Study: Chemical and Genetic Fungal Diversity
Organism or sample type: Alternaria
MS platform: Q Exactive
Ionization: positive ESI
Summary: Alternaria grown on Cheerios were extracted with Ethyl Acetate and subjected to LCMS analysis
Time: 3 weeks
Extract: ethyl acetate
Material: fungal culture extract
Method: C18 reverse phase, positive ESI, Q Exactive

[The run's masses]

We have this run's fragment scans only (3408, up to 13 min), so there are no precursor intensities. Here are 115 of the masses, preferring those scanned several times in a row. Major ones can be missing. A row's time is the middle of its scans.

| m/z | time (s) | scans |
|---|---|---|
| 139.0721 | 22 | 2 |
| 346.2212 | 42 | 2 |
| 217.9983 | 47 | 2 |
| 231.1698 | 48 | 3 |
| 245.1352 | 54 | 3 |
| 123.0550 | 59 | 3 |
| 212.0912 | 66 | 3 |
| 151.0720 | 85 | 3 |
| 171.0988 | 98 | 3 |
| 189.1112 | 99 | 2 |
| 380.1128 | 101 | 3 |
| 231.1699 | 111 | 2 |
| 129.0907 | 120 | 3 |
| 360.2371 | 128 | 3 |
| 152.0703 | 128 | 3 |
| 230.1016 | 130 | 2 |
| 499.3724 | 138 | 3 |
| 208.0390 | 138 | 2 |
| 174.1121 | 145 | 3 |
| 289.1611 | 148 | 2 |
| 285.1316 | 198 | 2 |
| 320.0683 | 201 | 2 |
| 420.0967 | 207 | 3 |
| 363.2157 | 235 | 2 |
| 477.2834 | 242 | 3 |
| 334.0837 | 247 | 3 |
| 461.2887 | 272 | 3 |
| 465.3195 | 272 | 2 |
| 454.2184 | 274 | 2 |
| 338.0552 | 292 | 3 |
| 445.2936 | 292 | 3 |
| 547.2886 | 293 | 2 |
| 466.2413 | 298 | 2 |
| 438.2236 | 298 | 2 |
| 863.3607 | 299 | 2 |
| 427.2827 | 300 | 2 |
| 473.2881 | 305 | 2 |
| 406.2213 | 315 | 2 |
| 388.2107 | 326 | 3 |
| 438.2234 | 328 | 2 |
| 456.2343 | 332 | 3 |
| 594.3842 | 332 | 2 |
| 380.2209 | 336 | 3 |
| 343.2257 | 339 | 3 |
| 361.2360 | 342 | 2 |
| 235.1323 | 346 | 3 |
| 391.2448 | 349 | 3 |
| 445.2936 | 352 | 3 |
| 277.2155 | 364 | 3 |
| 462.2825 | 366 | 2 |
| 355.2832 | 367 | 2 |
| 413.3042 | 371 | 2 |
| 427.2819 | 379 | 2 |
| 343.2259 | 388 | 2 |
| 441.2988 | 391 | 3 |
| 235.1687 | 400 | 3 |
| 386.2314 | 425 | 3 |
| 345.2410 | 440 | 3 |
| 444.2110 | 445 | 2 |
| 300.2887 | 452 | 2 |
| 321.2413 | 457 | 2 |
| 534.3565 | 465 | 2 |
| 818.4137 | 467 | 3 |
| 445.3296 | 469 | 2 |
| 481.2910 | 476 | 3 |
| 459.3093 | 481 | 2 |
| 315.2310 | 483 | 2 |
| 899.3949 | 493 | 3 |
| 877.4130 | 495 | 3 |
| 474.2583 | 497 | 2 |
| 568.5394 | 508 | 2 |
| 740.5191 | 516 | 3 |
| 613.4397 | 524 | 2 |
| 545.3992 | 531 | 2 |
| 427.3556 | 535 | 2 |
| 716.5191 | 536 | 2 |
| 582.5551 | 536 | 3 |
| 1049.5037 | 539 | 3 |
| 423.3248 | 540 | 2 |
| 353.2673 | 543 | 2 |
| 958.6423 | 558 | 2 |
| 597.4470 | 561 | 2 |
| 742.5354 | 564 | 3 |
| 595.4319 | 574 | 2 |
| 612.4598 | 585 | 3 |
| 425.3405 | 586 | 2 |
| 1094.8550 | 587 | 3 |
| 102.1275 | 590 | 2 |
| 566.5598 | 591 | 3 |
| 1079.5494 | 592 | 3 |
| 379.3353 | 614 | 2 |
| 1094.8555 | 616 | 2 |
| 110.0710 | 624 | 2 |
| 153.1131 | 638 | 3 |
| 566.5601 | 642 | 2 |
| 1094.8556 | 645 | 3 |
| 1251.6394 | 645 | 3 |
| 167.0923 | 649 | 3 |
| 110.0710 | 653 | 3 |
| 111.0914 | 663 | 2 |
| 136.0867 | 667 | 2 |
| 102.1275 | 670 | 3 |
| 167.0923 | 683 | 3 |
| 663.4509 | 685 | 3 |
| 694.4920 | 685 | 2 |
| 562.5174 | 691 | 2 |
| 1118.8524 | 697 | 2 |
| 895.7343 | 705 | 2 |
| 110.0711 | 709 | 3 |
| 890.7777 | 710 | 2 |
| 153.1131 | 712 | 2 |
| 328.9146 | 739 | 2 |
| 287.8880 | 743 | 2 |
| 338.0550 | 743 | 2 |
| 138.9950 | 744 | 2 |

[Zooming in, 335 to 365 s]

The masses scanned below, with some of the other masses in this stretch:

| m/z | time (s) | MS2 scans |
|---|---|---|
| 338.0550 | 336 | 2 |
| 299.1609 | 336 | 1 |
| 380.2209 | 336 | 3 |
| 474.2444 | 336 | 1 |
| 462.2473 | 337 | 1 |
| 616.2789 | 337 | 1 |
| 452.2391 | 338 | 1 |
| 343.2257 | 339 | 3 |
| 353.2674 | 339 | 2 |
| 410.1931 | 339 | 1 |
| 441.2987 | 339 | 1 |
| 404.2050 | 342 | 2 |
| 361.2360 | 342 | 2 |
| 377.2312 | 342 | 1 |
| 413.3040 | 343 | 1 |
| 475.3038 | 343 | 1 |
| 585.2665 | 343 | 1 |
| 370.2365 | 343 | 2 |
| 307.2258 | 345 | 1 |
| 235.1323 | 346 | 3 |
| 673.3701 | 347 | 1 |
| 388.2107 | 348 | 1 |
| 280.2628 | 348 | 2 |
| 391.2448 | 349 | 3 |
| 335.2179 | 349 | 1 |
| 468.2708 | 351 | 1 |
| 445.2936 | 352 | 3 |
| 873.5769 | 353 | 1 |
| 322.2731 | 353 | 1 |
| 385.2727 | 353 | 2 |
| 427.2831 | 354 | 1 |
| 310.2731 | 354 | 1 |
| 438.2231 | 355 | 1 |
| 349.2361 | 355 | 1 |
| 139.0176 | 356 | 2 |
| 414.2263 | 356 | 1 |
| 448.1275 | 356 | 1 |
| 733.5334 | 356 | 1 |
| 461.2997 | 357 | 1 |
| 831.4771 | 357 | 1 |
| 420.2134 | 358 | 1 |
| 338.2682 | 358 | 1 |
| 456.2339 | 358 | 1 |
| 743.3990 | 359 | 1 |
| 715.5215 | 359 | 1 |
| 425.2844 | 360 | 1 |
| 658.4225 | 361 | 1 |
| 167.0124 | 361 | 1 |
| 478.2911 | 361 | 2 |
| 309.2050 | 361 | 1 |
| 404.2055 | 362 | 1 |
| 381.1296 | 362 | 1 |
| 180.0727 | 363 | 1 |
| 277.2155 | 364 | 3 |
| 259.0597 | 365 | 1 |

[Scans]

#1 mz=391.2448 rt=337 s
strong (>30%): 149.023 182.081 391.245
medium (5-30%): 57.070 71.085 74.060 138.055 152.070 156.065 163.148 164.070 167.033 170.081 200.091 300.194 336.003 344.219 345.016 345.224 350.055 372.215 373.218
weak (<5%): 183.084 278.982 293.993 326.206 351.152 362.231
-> Ion formula probably C21H36NaO5+. A better scan would help confirm this.

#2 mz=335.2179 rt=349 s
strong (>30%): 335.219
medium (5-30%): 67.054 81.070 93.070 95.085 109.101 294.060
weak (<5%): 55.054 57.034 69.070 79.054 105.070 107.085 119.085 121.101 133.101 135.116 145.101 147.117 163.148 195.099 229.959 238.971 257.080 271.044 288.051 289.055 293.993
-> Ion C18H32NaO4+, likely [M+Na]+ of C18H32O4; structure open. Confidence 0.80.
Assigned peaks: m/z 335.219 precursor | m/z 195.099 C9H16NaO3+ | m/z 163.148 C12H19+ | m/z 147.117 C11H15+ | m/z 145.101 C11H13+ | m/z 135.116 C10H15+ | m/z 133.101 C10H13+ | m/z 121.101 C9H13+ | m/z 119.085 C9H11+ | m/z 109.101 C8H13+ | m/z 107.085 C8H11+ | m/z 105.070 C8H9+ | m/z 95.085 C7H11+ | m/z 93.070 C7H9+ | m/z 81.070 C6H9+ | m/z 79.054 C6H7+ | m/z 69.070 C5H9+ | m/z 67.054 C5H7+ | m/z 57.034 C3H5O+ | m/z 55.054 C4H7+

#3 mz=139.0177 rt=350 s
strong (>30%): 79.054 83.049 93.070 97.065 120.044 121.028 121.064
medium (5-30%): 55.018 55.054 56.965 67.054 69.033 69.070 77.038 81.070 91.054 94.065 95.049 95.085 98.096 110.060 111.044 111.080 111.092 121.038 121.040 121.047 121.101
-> Likely calcium adduct ion: CaC4H7N2O+. A better scan would help confirm this. Confidence 0.77.

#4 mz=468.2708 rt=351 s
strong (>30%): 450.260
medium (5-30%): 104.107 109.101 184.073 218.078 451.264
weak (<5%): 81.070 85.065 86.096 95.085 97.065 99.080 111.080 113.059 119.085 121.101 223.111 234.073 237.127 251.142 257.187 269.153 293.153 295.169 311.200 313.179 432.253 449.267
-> Ion C26H39NNaO5+, likely [M+Na]+ of C26H39NO5; structure open. A better scan would help confirm this. Confidence 0.82.
Assigned peaks: m/z 450.260 C26H37NNaO4+ (loss of H2O) | m/z 295.169 C20H23O2+ | m/z 251.142 C18H19O+ | m/z 234.073 C10H13NNaO4+ | m/z 218.078 C10H13NNaO3+ | m/z 109.101 C8H13+ | m/z 104.107 C5H14NO+

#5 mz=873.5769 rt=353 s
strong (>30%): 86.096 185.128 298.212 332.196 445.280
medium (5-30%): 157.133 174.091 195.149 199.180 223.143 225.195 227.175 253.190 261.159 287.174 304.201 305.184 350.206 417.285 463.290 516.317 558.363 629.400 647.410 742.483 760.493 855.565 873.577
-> Precursor loses H2O to 855.565. Fragments with one fitting formula: 157.133 C8H17N2O+, 86.096 C5H12N+.

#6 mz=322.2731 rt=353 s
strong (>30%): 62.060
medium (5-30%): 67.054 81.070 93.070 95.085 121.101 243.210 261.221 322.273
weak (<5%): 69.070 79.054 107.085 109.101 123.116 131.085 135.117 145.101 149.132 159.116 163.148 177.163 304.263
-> A weak lead: NAE 18:3, C20H35NO2, [M+H]+. Confidence 0.98.
Assigned peaks: m/z 322.273 precursor | m/z 261.221 C18H29O+ (loss of C2H7NO) | m/z 243.210 C18H27+ | m/z 135.117 C10H15+ | m/z 121.101 C9H13+ | m/z 109.101 C8H13+ | m/z 107.085 C8H11+ | m/z 95.085 C7H11+ | m/z 93.070 C7H9+ | m/z 81.070 C6H9+ | m/z 67.054 C5H7+ | m/z 62.060 C2H8NO+

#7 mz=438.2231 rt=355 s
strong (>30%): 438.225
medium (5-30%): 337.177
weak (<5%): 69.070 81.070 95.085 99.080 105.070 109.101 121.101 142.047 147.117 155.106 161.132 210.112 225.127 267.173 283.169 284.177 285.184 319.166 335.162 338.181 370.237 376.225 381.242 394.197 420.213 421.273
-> Ion formula probably C24H33NNaO5+. Confidence 0.63.
Assigned peaks: m/z 438.225 precursor | m/z 420.213 C24H31NNaO4+ (loss of H2O) | m/z 394.197 C22H29NNaO4+ (loss of C2H4O) | m/z 376.225 C23H31NNaO2+ (loss of CH2O3) | m/z 370.237 C23H32NO3+ (loss of CHNaO2) | m/z 337.177 C20H26NaO3+ | m/z 335.162 C20H24NaO3+ | m/z 319.166 C20H24NaO2+ | m/z 285.184 C19H25O2+ | m/z 284.177 C19H24O2+• | m/z 283.169 C19H23O2+ | m/z 267.173 C19H23O+ | m/z 225.127 C16H17O+ | m/z 210.112 C11H16NO3+ | m/z 161.132 C12H17+ | m/z 155.106 C9H15O2+ | m/z 147.117 C11H15+ | m/z 142.047 C4H9NNaO3+ | m/z 121.101 C9H13+ | m/z 109.101 C8H13+ | m/z 105.070 C8H9+ | m/z 99.080 C6H11O+ | m/z 95.085 C7H11+ | m/z 81.070 C6H9+ | m/z 69.070 C5H9+

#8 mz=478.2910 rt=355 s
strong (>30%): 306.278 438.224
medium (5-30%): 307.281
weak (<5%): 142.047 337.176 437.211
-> [M+H]+ of C23H44NO7P; a weak lead is GP-NAE 18:2, CCCCCC=CCC=CCCCCCCCC(=O)NCCOP(=O)(O)OCC(O)CO or something close to it.

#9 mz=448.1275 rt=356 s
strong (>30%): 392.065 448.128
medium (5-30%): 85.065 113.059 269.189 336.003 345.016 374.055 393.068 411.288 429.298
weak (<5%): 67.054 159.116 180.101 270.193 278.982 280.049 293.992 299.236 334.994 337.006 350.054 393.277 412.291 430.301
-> Reads as metal adduct ion. Confidence 0.50.

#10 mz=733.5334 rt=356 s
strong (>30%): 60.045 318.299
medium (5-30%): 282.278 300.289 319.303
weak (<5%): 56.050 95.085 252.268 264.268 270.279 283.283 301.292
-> Fragments with one fitting formula: 60.045 C2H6NO+. Candidate ion formulas, none certain: C42H73N2O8+ 0.30.

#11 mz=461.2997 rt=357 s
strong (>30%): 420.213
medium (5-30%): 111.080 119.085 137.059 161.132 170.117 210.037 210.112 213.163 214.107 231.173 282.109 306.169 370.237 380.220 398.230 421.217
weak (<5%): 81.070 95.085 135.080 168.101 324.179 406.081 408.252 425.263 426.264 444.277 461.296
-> Ion formula probably C26H41N2O5+. The call may need more than this one scan. Much of the strong signal is not assigned to this ion.

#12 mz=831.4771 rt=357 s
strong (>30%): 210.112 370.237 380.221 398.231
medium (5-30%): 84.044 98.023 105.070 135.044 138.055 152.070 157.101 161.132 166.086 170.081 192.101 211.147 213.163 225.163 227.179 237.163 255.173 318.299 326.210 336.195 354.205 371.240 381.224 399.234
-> Ion formula probably C48H67N2O10+. Confidence 0.60.
Assigned peaks: m/z 398.231 C24H32NO4+ | m/z 380.221 C24H30NO3+ | m/z 370.237 C23H32NO3+ | m/z 354.205 C22H28NO3+ | m/z 336.195 C22H26NO2+ | m/z 326.210 C21H28NO2+ | m/z 318.299 C18H40NO3+ | m/z 255.173 C18H23O+ | m/z 237.163 C18H21+ | m/z 227.179 C17H23+ | m/z 225.163 C17H21+ | m/z 213.163 C16H21+ | m/z 211.147 C16H19+ | m/z 210.112 C11H16NO3+ | m/z 192.101 C11H14NO2+ | m/z 170.081 C8H12NO3+ | m/z 166.086 C9H12NO2+ | m/z 161.132 C12H17+ | m/z 157.101 C12H13+ | m/z 152.070 C8H10NO2+ | m/z 138.055 C7H8NO2+ | m/z 135.044 C8H7O2+ | m/z 105.070 C8H9+ | m/z 98.023 C4H4NO2+ | m/z 84.044 C4H6NO+

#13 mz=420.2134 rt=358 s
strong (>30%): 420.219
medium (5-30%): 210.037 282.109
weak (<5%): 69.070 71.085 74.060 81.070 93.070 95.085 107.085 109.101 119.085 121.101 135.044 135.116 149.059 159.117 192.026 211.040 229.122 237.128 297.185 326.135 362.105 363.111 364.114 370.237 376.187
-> Fragments with one fitting formula: 159.117 C12H15+, 135.116 C10H15+, 121.101 C9H13+, 109.101 C8H13+, 107.085 C8H11+, 95.085 C7H11+, 93.070 C7H9+, 81.070 C6H9+, 74.060 C3H8NO+, 71.085 C5H11+, 69.070 C5H9+.

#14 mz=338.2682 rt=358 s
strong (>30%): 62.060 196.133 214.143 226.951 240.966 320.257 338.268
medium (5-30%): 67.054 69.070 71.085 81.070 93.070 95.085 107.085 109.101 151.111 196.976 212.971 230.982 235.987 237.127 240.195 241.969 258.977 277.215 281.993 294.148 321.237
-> Ion formula C20H36NO3+; adduct and structure open. A better scan would help confirm this. Confidence 0.97.
Assigned peaks: m/z 338.268 precursor | m/z 320.257 C20H34NO2+ (loss of H2O) | m/z 277.215 C18H29O2+ (loss of C2H7NO) | m/z 240.195 C14H26NO2+ (loss of C6H10O) | m/z 214.143 C11H20NO3+ | m/z 196.133 C11H18NO2+ | m/z 151.111 C10H15O+ | m/z 109.101 C8H13+ | m/z 107.085 C8H11+ | m/z 95.085 C7H11+ | m/z 93.070 C7H9+ | m/z 81.070 C6H9+ | m/z 71.085 C5H11+ | m/z 69.070 C5H9+ | m/z 67.054 C5H7+ | m/z 62.060 C2H8NO+

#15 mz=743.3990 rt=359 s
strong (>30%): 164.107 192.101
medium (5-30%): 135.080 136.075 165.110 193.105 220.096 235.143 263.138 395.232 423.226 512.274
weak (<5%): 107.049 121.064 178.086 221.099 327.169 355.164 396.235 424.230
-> Ion formula probably C42H55N4O8+. Confidence 0.78.
Assigned peaks: m/z 512.274 C28H38N3O6+ | m/z 423.226 C25H31N2O4+ | m/z 395.232 C24H31N2O3+ | m/z 263.138 C14H19N2O3+ | m/z 235.143 C13H19N2O2+ | m/z 220.096 C12H14NO3+ | m/z 192.101 C11H14NO2+ | m/z 164.107 C10H14NO+ | m/z 136.075 C8H10NO+ | m/z 135.080 C9H11O+ | m/z 121.064 C8H9O+ | m/z 107.049 C7H7O+

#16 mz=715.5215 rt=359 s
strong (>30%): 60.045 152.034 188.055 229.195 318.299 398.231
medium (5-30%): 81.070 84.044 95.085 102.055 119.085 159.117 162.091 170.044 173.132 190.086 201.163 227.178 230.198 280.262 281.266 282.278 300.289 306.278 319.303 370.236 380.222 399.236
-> Fragments with one fitting formula: 173.132 C13H17+, 159.117 C12H15+, 119.085 C9H11+, 102.055 C4H8NO2+, 95.085 C7H11+, 84.044 C4H6NO+, 81.070 C6H9+, 60.045 C2H6NO+. Candidate ion formulas, none certain: C42H71N2O7+ 0.13.

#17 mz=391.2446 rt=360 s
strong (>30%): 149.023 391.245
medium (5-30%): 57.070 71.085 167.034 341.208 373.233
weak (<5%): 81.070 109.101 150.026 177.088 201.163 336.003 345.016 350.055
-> Ion C21H36NaO5+, likely [M+Na]+ of C21H36O5; structure open. A better scan would help confirm this. Confidence 0.77.
Assigned peaks: m/z 391.245 precursor | m/z 373.233 C21H34NaO4+ (loss of H2O) | m/z 167.034 C8H7O4+ | m/z 149.023 C8H5O3+ | m/z 71.085 C5H11+ | m/z 57.070 C4H9+

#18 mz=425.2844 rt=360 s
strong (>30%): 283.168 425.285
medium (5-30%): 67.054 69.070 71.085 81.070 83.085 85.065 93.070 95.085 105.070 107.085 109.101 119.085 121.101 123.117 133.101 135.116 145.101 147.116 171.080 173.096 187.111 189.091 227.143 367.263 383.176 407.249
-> Fragments with one fitting formula: 147.116 C11H15+, 145.101 C11H13+, 135.116 C10H15+, 133.101 C10H13+, 123.117 C9H15+, 121.101 C9H13+, 119.085 C9H11+, 109.101 C8H13+, 107.085 C8H11+, 105.070 C8H9+, 95.085 C7H11+, 93.070 C7H9+, 85.065 C5H9O+, 83.085 C6H11+, 81.070 C6H9+, 71.085 C5H11+, 69.070 C5H9+, 67.054 C5H7+.

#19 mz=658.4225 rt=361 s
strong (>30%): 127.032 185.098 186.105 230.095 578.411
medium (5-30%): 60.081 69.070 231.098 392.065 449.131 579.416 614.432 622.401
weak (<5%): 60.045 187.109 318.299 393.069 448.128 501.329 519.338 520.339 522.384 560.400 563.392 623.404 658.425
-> Fragments with one fitting formula: 69.070 C5H9+, 60.081 C3H10N+.

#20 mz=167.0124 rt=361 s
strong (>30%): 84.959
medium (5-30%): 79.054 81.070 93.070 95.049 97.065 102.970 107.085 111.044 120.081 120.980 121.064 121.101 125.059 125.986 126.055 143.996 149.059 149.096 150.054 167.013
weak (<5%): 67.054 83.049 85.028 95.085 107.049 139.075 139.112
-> Ion formula probably C11H3O2+. Possibly formed in the source.

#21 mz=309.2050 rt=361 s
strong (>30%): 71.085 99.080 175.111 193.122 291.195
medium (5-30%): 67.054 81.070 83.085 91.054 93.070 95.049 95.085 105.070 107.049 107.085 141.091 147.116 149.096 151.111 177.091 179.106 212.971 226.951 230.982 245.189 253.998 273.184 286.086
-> A weak lead: FA 18:4;O2, C18H28O4, [M+H]+. Confidence 0.66.
Assigned peaks: m/z 291.195 C18H27O3+ (loss of H2O) | m/z 273.184 C18H25O2+ (loss of 2 H2O) | m/z 245.189 C17H25O+ (loss of CH2O2 + H2O) | m/z 193.122 C12H17O2+ | m/z 179.106 C11H15O2+ | m/z 177.091 C11H13O2+ | m/z 175.111 C12H15O+ | m/z 151.111 C10H15O+ | m/z 149.096 C10H13O+ | m/z 147.116 C11H15+ | m/z 141.091 C8H13O2+ | m/z 107.085 C8H11+ | m/z 107.049 C7H7O+ | m/z 105.070 C8H9+ | m/z 99.080 C6H11O+ | m/z 95.085 C7H11+ | m/z 95.049 C6H7O+ | m/z 93.070 C7H9+ | m/z 91.054 C7H7+ | m/z 83.085 C6H11+ | m/z 81.070 C6H9+ | m/z 71.085 C5H11+ | m/z 67.054 C5H7+

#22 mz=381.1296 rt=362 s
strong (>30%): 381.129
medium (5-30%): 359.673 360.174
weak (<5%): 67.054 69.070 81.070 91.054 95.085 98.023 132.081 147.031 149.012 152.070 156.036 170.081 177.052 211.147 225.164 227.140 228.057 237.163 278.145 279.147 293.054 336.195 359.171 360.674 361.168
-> Ion C20H22NaO6+, likely [M+Na]+ of C20H22O6; structure open.

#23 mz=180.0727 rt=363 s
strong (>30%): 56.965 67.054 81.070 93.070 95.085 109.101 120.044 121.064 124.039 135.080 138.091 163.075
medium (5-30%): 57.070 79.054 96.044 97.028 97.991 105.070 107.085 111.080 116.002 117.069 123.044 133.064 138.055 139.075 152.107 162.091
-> Fragments with one fitting formula: 117.069 C9H9+, 107.085 C8H11+, 105.070 C8H9+, 97.028 C5H5O2+, 96.044 C5H6NO+, 57.070 C4H9+.

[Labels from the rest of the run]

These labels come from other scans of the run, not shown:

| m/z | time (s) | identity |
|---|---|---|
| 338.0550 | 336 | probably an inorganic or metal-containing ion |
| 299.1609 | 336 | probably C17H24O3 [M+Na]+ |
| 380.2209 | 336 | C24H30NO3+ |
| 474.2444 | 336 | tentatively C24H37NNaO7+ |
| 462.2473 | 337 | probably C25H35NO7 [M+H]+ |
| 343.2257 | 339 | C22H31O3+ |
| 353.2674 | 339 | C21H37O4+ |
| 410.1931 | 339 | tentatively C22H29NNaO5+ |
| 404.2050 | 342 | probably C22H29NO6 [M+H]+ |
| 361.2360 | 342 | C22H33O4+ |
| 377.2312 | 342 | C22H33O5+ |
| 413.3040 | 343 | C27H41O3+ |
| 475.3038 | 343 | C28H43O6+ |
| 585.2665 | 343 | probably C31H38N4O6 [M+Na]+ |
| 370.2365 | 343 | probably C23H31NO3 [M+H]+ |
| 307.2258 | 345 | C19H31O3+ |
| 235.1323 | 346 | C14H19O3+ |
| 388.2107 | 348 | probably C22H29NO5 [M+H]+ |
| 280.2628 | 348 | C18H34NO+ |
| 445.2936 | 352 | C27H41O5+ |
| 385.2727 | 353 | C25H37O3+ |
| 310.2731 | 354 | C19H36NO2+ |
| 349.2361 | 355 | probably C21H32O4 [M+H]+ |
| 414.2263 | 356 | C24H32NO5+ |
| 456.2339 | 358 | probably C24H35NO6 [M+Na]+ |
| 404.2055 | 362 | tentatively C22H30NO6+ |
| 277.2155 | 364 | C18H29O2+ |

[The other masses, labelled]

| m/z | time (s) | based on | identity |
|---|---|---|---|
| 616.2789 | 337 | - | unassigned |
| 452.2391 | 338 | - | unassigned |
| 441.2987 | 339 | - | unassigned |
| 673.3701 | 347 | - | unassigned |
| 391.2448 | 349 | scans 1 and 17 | probably C21H36O5 [M+Na]+ |
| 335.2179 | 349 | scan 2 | probably C18H32O4 [M+Na]+ |
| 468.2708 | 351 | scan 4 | probably C26H39NO5 [M+Na]+ |
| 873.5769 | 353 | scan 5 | unassigned |
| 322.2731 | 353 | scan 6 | tentatively NAE 18:3, C20H35NO2 [M+H]+ |
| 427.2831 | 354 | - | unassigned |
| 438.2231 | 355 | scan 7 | tentatively C24H33NNaO5+ |
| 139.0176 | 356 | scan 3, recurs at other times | probably a calcium adduct ion (perhaps background, or a peak's tail) |
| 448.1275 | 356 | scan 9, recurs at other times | probably a metal adduct ion (perhaps background, or a peak's tail) |
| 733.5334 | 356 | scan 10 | unassigned |
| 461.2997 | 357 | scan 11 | tentatively C26H41N2O5+ (the spectrum may be mixed) |
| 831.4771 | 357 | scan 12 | tentatively C48H67N2O10+ |
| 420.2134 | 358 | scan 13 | unassigned |
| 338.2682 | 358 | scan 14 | probably C20H36NO3+ |
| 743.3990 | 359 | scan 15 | tentatively C42H55N4O8+ |
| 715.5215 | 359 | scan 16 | unassigned |
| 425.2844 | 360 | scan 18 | unassigned |
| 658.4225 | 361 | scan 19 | unassigned |
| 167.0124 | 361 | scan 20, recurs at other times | tentatively C11H3O2+ (perhaps background, or a peak's tail) |
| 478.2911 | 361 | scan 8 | tentatively GP-NAE 18:2 or an isomer, C23H44NO7P [M+H]+ |
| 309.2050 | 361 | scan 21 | tentatively FA 18:4;O2, C18H28O4 [M+H]+ |
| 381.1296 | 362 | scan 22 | probably C20H22O6 [M+Na]+ |
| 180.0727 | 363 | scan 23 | unassigned |
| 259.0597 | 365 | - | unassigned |